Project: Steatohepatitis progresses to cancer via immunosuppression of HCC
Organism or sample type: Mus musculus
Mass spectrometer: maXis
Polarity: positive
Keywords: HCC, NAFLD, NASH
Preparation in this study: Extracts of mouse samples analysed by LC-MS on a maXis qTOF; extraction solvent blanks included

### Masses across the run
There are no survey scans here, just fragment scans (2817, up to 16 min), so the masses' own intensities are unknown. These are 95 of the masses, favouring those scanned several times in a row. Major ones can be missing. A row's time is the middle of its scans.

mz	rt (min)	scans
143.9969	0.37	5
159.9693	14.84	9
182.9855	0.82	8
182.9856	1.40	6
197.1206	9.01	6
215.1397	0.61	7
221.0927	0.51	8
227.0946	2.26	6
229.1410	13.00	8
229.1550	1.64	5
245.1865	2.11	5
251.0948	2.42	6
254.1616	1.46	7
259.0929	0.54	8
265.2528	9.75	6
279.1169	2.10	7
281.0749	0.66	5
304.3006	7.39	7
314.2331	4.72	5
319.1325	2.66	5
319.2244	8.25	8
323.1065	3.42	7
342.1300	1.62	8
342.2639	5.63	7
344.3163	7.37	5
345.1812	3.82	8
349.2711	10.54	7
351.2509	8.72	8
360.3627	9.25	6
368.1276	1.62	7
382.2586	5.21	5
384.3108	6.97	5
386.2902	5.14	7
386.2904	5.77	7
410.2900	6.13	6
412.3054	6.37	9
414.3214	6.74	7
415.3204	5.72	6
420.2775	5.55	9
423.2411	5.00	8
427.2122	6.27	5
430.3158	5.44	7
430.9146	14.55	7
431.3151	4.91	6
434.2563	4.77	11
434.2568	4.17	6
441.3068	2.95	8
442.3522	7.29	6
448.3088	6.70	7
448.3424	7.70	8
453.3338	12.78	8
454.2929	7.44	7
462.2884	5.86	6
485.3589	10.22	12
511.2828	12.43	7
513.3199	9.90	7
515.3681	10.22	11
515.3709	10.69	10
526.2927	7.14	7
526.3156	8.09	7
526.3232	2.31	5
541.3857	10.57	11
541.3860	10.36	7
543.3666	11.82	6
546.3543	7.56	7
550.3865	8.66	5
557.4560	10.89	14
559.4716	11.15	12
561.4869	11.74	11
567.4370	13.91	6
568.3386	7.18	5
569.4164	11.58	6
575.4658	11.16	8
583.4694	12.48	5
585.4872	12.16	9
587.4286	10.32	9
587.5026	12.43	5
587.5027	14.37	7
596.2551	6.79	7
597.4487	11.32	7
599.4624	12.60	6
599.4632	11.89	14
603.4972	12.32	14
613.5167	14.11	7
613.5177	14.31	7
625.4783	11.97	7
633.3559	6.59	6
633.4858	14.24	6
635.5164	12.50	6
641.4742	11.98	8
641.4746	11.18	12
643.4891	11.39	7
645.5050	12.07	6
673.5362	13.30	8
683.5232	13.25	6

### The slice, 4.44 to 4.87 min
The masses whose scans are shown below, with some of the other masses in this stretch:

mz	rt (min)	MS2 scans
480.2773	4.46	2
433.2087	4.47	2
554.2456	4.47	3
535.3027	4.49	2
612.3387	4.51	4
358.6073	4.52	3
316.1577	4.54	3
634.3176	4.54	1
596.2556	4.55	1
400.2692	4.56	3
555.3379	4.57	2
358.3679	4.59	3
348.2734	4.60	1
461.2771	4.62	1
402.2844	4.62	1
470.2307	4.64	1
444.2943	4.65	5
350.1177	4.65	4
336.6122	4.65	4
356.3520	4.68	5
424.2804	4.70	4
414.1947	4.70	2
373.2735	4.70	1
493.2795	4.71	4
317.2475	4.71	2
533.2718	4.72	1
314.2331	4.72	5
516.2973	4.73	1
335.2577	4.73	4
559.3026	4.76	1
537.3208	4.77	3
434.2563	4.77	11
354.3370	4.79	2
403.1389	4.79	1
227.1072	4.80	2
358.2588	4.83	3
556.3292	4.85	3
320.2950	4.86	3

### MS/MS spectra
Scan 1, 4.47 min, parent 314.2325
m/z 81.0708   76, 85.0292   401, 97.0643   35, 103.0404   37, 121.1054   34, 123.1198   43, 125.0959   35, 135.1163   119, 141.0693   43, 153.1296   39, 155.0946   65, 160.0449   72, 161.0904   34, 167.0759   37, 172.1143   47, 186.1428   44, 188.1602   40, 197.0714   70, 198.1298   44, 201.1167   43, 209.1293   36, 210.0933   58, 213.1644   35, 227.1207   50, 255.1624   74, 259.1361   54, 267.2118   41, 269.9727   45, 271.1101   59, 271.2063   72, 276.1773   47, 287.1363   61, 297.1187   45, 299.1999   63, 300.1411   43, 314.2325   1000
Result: The ion is C17H32NO4+.

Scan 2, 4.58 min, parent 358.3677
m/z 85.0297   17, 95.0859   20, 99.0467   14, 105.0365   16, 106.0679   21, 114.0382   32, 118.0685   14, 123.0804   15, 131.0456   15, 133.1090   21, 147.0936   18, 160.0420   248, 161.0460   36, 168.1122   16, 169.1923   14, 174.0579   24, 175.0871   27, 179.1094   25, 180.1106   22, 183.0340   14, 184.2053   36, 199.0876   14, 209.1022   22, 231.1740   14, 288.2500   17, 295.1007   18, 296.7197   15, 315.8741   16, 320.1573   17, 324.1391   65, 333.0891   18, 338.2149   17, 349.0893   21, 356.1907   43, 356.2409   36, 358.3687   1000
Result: Ion formula probably C22H48NO2+.

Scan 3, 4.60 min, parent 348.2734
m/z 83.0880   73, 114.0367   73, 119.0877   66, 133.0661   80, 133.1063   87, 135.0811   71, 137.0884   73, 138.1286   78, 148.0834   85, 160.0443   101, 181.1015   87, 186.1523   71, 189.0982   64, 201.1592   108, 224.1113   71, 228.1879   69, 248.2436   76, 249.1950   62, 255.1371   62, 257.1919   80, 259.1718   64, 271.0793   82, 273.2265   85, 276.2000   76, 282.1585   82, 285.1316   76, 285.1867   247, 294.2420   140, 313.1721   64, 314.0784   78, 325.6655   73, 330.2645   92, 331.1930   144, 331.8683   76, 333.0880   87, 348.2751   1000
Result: Mass differences fit 3 H2O to 294.2420. Small ions: 138.1286 C9H16N+, 135.0811 C9H11O+.

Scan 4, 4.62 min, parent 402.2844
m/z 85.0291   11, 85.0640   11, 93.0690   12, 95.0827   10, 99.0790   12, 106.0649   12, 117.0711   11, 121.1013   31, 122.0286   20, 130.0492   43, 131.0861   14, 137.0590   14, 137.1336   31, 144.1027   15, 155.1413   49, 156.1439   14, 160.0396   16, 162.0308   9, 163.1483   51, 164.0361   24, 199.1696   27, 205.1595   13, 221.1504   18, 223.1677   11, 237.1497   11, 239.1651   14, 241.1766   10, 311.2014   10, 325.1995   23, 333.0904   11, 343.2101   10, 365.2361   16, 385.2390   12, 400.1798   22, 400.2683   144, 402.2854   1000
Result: Ion C21H40NO6+, likely [M+H]+ of C21H39NO6; structure open.

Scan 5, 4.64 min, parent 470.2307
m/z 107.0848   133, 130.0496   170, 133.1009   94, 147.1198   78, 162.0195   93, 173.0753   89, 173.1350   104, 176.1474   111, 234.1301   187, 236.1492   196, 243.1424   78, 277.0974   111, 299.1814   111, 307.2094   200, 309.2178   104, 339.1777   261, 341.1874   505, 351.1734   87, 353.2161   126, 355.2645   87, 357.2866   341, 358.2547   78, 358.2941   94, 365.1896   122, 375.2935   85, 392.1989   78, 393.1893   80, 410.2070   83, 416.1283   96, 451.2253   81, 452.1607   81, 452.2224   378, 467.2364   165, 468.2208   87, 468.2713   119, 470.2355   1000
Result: Mass differences fit C5H7NO3 to 341.1874. Small ions: 133.1009 C10H13+, 130.0496 C5H8NO3+, 107.0848 C8H11+.

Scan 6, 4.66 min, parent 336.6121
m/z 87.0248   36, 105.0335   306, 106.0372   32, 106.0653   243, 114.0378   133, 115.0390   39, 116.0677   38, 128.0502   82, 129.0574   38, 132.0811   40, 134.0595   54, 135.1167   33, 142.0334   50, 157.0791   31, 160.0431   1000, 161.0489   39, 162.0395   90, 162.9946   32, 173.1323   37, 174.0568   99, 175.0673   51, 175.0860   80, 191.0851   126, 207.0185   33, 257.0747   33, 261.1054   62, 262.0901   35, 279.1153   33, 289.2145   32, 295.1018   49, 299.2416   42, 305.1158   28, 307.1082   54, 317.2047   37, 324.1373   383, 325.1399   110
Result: Small ions: 128.0502 C9H6N+, 106.0653 C7H8N+.

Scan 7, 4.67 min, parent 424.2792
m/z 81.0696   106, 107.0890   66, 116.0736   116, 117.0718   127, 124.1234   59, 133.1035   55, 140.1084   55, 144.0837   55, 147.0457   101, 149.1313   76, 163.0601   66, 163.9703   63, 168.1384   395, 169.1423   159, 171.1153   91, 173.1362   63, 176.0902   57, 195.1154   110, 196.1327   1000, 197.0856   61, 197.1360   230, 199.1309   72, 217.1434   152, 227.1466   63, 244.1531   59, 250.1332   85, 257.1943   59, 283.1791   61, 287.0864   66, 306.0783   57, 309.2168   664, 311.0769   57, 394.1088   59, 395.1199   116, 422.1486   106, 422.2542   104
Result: Ion C22H38N3O5+, likely [M+H]+ of C22H37N3O5; structure open. A better scan would help confirm this.
Peak formulas, by exact mass:
- 81.0696 C6H9+
- 163.0601 C6H11O5+
- 168.1384 C10H18NO+
- 196.1327 C11H18NO2+
- 217.1434 C11H21O4+
- 244.1531 C12H22NO4+
- 309.2168 C17H29N2O3+

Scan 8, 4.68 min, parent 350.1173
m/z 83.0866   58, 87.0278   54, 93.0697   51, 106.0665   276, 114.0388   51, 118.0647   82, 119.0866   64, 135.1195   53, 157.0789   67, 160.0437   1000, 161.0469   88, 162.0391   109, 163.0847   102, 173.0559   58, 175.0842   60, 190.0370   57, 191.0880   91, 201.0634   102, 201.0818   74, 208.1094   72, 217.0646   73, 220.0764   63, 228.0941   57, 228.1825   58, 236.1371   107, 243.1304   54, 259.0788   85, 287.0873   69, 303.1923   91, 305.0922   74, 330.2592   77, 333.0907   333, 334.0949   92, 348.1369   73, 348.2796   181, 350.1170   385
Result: [M+H]+ of C16H19N3O4S; a weak lead is Ampicillin, CC1(C)SC2C(NC(=O)C(N)c3ccccc3)C(=O)N2C1C(=O)O or something close to it.
Peak formulas, by exact mass:
- 93.0697 C7H9+
- 118.0647 C8H8N+
- 157.0789 C7H13N2S+
- 160.0437 C6H10NO2S+
- 173.0559 C6H9N2O4+
- 191.0880 C12H15S+
- 217.0646 C8H13N2O3S+
- 259.0788 C15H15O2S+ loss of CH5N3O2
- 333.0907 C16H17N2O4S+ loss of NH3
- 350.1170 C16H20N3O4S+ (precursor)

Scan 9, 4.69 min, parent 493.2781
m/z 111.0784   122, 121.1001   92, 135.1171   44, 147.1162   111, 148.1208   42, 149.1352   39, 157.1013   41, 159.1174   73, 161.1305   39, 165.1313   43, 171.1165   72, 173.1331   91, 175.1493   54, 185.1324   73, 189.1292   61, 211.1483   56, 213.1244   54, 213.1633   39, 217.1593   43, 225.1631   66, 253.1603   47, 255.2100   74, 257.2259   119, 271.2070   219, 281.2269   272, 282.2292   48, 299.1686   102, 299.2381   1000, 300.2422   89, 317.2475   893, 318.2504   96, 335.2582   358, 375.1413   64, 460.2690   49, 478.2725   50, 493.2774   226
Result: Ion formula probably C27H41O8+.
Peak formulas, by exact mass:
- 135.1171 C10H15+
- 147.1162 C11H15+
- 157.1013 C12H13+
- 159.1174 C12H15+
- 171.1165 C13H15+
- 173.1331 C13H17+
- 185.1324 C14H17+
- 211.1483 C16H19+
- 217.1593 C15H21O+
- 225.1631 C17H21+
- 255.2100 C19H27+
- 257.2259 C19H29+
- 271.2070 C19H27O+
- 281.2269 C21H29+
- 299.1686 C12H27O8+
- 299.2381 C21H31O+
- 317.2475 C21H33O2+
- 335.2582 C21H35O3+
- 493.2774 C27H41O8+ (precursor)

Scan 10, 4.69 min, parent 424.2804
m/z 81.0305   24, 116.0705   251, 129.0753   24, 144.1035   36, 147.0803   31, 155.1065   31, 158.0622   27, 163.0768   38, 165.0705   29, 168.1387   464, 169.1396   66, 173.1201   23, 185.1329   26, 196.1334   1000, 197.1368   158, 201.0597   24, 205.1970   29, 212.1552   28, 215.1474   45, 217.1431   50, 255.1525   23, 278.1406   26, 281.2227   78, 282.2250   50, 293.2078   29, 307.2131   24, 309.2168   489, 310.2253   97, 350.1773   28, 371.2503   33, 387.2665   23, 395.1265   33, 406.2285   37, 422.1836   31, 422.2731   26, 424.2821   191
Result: Ion C22H38N3O5+, likely [M+H]+ of C22H37N3O5; structure open.
Peak formulas, by exact mass:
- 116.0705 C5H10NO2+
- 168.1387 C10H18NO+
- 196.1334 C11H18NO2+
- 217.1431 C11H21O4+
- 281.2227 C16H29N2O2+
- 309.2168 C17H29N2O3+
- 424.2821 C22H38N3O5+ (precursor)

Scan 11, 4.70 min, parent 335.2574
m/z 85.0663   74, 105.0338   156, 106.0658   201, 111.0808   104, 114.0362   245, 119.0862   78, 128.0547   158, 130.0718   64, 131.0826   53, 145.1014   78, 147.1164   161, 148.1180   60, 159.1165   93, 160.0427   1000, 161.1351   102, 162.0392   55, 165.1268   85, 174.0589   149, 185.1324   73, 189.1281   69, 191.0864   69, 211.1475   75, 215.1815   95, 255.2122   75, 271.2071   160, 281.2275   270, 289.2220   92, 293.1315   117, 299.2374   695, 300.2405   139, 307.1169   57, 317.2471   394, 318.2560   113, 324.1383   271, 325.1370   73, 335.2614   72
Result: Ion C21H35O3+, likely [M+H]+ of C21H34O3; structure open. Some main peaks are unassigned, so the spectrum may be mixed.

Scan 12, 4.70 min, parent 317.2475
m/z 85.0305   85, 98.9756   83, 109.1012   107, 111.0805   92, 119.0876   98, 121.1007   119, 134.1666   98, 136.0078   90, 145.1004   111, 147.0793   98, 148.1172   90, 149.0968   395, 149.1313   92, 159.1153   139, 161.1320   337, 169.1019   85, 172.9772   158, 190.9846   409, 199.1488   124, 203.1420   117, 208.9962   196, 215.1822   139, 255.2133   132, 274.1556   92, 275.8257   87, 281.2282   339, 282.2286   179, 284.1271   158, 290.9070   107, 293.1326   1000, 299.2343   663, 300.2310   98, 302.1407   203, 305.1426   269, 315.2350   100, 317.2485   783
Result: Appears at about the same time as scan 11, and the two masses fit one molecule, C21H34O3, as [M+H]+ there and [M+H-H2O]+ here. The ion is then C21H33O2+.

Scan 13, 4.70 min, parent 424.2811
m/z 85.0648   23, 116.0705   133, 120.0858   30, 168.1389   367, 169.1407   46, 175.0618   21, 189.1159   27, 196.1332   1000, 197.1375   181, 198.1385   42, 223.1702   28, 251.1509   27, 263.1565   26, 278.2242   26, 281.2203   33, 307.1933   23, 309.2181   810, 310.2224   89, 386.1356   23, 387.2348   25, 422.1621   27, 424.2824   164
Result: Ion C22H38N3O5+, likely [M+H]+ of C22H37N3O5; structure open.
Peak formulas, by exact mass:
- 116.0705 C5H10NO2+
- 168.1389 C10H18NO+
- 196.1332 C11H18NO2+
- 309.2181 C17H29N2O3+
- 424.2824 C22H38N3O5+ (precursor)

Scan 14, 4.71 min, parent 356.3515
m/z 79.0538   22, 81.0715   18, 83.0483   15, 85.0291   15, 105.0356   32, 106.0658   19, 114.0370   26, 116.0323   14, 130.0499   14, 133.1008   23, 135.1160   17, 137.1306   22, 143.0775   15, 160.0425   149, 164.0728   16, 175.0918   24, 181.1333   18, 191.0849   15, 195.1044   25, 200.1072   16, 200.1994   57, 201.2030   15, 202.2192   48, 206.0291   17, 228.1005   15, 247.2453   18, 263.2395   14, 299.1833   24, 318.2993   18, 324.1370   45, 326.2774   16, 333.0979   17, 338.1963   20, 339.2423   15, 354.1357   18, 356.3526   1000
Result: The ion is C22H46NO2+. A better scan would help confirm this.

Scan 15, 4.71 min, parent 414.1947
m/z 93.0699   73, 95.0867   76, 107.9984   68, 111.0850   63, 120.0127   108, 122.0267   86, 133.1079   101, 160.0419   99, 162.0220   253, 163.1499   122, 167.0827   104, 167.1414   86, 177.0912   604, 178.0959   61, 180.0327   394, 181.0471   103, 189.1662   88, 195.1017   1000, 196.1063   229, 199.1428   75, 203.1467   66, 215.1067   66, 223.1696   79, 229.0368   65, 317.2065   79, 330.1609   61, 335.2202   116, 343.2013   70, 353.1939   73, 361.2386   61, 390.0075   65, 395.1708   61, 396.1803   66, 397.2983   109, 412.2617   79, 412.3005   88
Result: Ion formula probably C20H32NO6S+.
Peak formulas, by exact mass:
- 93.0699 C7H9+
- 122.0267 C3H8NO2S+
- 160.0419 C6H10NO2S+
- 162.0220 C5H8NO3S+
- 177.0912 C11H13O2+
- 180.0327 C5H10NO4S+
- 189.1662 C11H25S+
- 195.1017 C11H15O3+
- 203.1467 C11H23OS+
- 215.1067 C14H15O2+
- 223.1696 C14H23O2+
- 335.2202 C20H31O4+ loss of HNO2S
- 353.1939 C19H29O6+ loss of CH3NS

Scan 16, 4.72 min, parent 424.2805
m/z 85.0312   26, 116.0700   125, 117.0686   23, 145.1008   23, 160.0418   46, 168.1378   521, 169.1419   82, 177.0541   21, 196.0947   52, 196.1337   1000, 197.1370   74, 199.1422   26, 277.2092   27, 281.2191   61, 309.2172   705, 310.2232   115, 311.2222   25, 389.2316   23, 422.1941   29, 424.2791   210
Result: Ion C22H38N3O5+, likely [M+H]+ of C22H37N3O5; structure open.
Peak formulas, by exact mass:
- 116.0700 C5H10NO2+
- 168.1378 C10H18NO+
- 196.1337 C11H18NO2+
- 309.2172 C17H29N2O3+
- 424.2791 C22H38N3O5+ (precursor)

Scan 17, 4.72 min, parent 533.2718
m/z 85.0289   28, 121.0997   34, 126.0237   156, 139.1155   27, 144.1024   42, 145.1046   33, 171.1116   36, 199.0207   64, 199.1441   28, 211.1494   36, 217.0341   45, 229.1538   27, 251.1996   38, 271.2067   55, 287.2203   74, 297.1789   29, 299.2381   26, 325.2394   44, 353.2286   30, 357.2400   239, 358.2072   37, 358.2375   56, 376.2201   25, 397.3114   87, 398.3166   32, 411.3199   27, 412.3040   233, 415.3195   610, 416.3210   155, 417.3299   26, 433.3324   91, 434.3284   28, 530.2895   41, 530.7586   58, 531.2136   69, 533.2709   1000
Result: Ion formula probably C27H42NaO9+. A better scan would help confirm this.

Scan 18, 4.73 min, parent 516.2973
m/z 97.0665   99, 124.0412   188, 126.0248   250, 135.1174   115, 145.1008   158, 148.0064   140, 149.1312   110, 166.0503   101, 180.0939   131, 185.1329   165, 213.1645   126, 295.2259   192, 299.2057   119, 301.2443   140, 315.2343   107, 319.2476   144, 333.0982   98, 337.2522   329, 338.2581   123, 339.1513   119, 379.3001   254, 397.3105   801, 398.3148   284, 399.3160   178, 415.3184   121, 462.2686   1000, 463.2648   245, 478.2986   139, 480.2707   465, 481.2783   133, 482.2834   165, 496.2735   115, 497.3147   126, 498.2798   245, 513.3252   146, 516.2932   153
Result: The ion is C26H46NO7S+.

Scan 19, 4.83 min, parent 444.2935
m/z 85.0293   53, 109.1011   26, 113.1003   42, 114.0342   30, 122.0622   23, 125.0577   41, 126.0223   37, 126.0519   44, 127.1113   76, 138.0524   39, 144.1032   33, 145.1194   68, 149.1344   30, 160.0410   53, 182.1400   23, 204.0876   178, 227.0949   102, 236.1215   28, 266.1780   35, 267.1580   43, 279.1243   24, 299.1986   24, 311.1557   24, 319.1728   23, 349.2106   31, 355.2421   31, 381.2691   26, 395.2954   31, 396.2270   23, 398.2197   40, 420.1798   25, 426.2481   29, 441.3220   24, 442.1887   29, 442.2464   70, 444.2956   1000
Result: Small ions: 109.1011 C8H13+, 85.0293 C4H5O2+.

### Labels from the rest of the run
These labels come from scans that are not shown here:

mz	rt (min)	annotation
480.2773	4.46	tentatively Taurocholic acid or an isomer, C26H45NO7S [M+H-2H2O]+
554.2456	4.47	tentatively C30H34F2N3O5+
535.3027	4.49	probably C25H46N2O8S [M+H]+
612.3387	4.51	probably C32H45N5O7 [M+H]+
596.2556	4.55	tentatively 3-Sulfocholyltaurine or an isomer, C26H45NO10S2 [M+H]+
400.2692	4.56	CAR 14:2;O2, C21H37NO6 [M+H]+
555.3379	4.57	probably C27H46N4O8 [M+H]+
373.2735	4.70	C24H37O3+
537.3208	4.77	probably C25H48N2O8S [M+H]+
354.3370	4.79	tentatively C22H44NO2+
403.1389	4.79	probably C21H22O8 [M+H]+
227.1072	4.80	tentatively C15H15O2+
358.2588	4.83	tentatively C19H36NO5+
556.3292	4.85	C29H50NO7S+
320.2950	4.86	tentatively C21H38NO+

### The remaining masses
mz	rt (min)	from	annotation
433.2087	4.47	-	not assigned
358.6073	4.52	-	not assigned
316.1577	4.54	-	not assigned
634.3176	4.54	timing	probably [M+Na]+ of the molecule that gives 612.3387 (C32H45N5O7)
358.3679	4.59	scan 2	tentatively C22H48NO2+
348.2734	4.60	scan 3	not assigned
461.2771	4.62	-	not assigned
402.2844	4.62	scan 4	probably C21H39NO6 [M+H]+
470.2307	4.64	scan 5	not assigned
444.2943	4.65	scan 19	not assigned
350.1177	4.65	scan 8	tentatively Ampicillin or an isomer, C16H19N3O4S [M+H]+
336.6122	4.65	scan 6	not assigned
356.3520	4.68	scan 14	probably C22H46NO2+
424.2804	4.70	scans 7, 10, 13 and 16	probably C22H37N3O5 [M+H]+
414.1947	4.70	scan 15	tentatively C20H32NO6S+
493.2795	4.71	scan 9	tentatively C27H41O8+
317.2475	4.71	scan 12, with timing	probably [M+H-H2O]+ of the molecule that gives 335.2577 (C21H34O3)
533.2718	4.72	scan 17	tentatively C27H42NaO9+
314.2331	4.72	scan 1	probably C17H32NO4+
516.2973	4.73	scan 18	probably C26H46NO7S+
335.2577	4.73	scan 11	probably C21H34O3 [M+H]+ (the spectrum may be mixed)
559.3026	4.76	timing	probably [M+Na]+ of the molecule that gives 537.3208 (C25H48N2O8S)
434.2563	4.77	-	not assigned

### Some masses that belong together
- At 4.51 min, 2 masses probably come from one molecule, C32H45N5O7: 612.3387 [M+H]+ and 634.3176 [M+Na]+.
- At 4.73 min, 2 masses probably come from one molecule, C21H34O3: 335.2577 [M+H]+ and 317.2475 [M+H-H2O]+.
- At 4.77 min, 2 masses probably come from one molecule, C25H48N2O8S: 537.3208 [M+H]+ and 559.3026 [M+Na]+.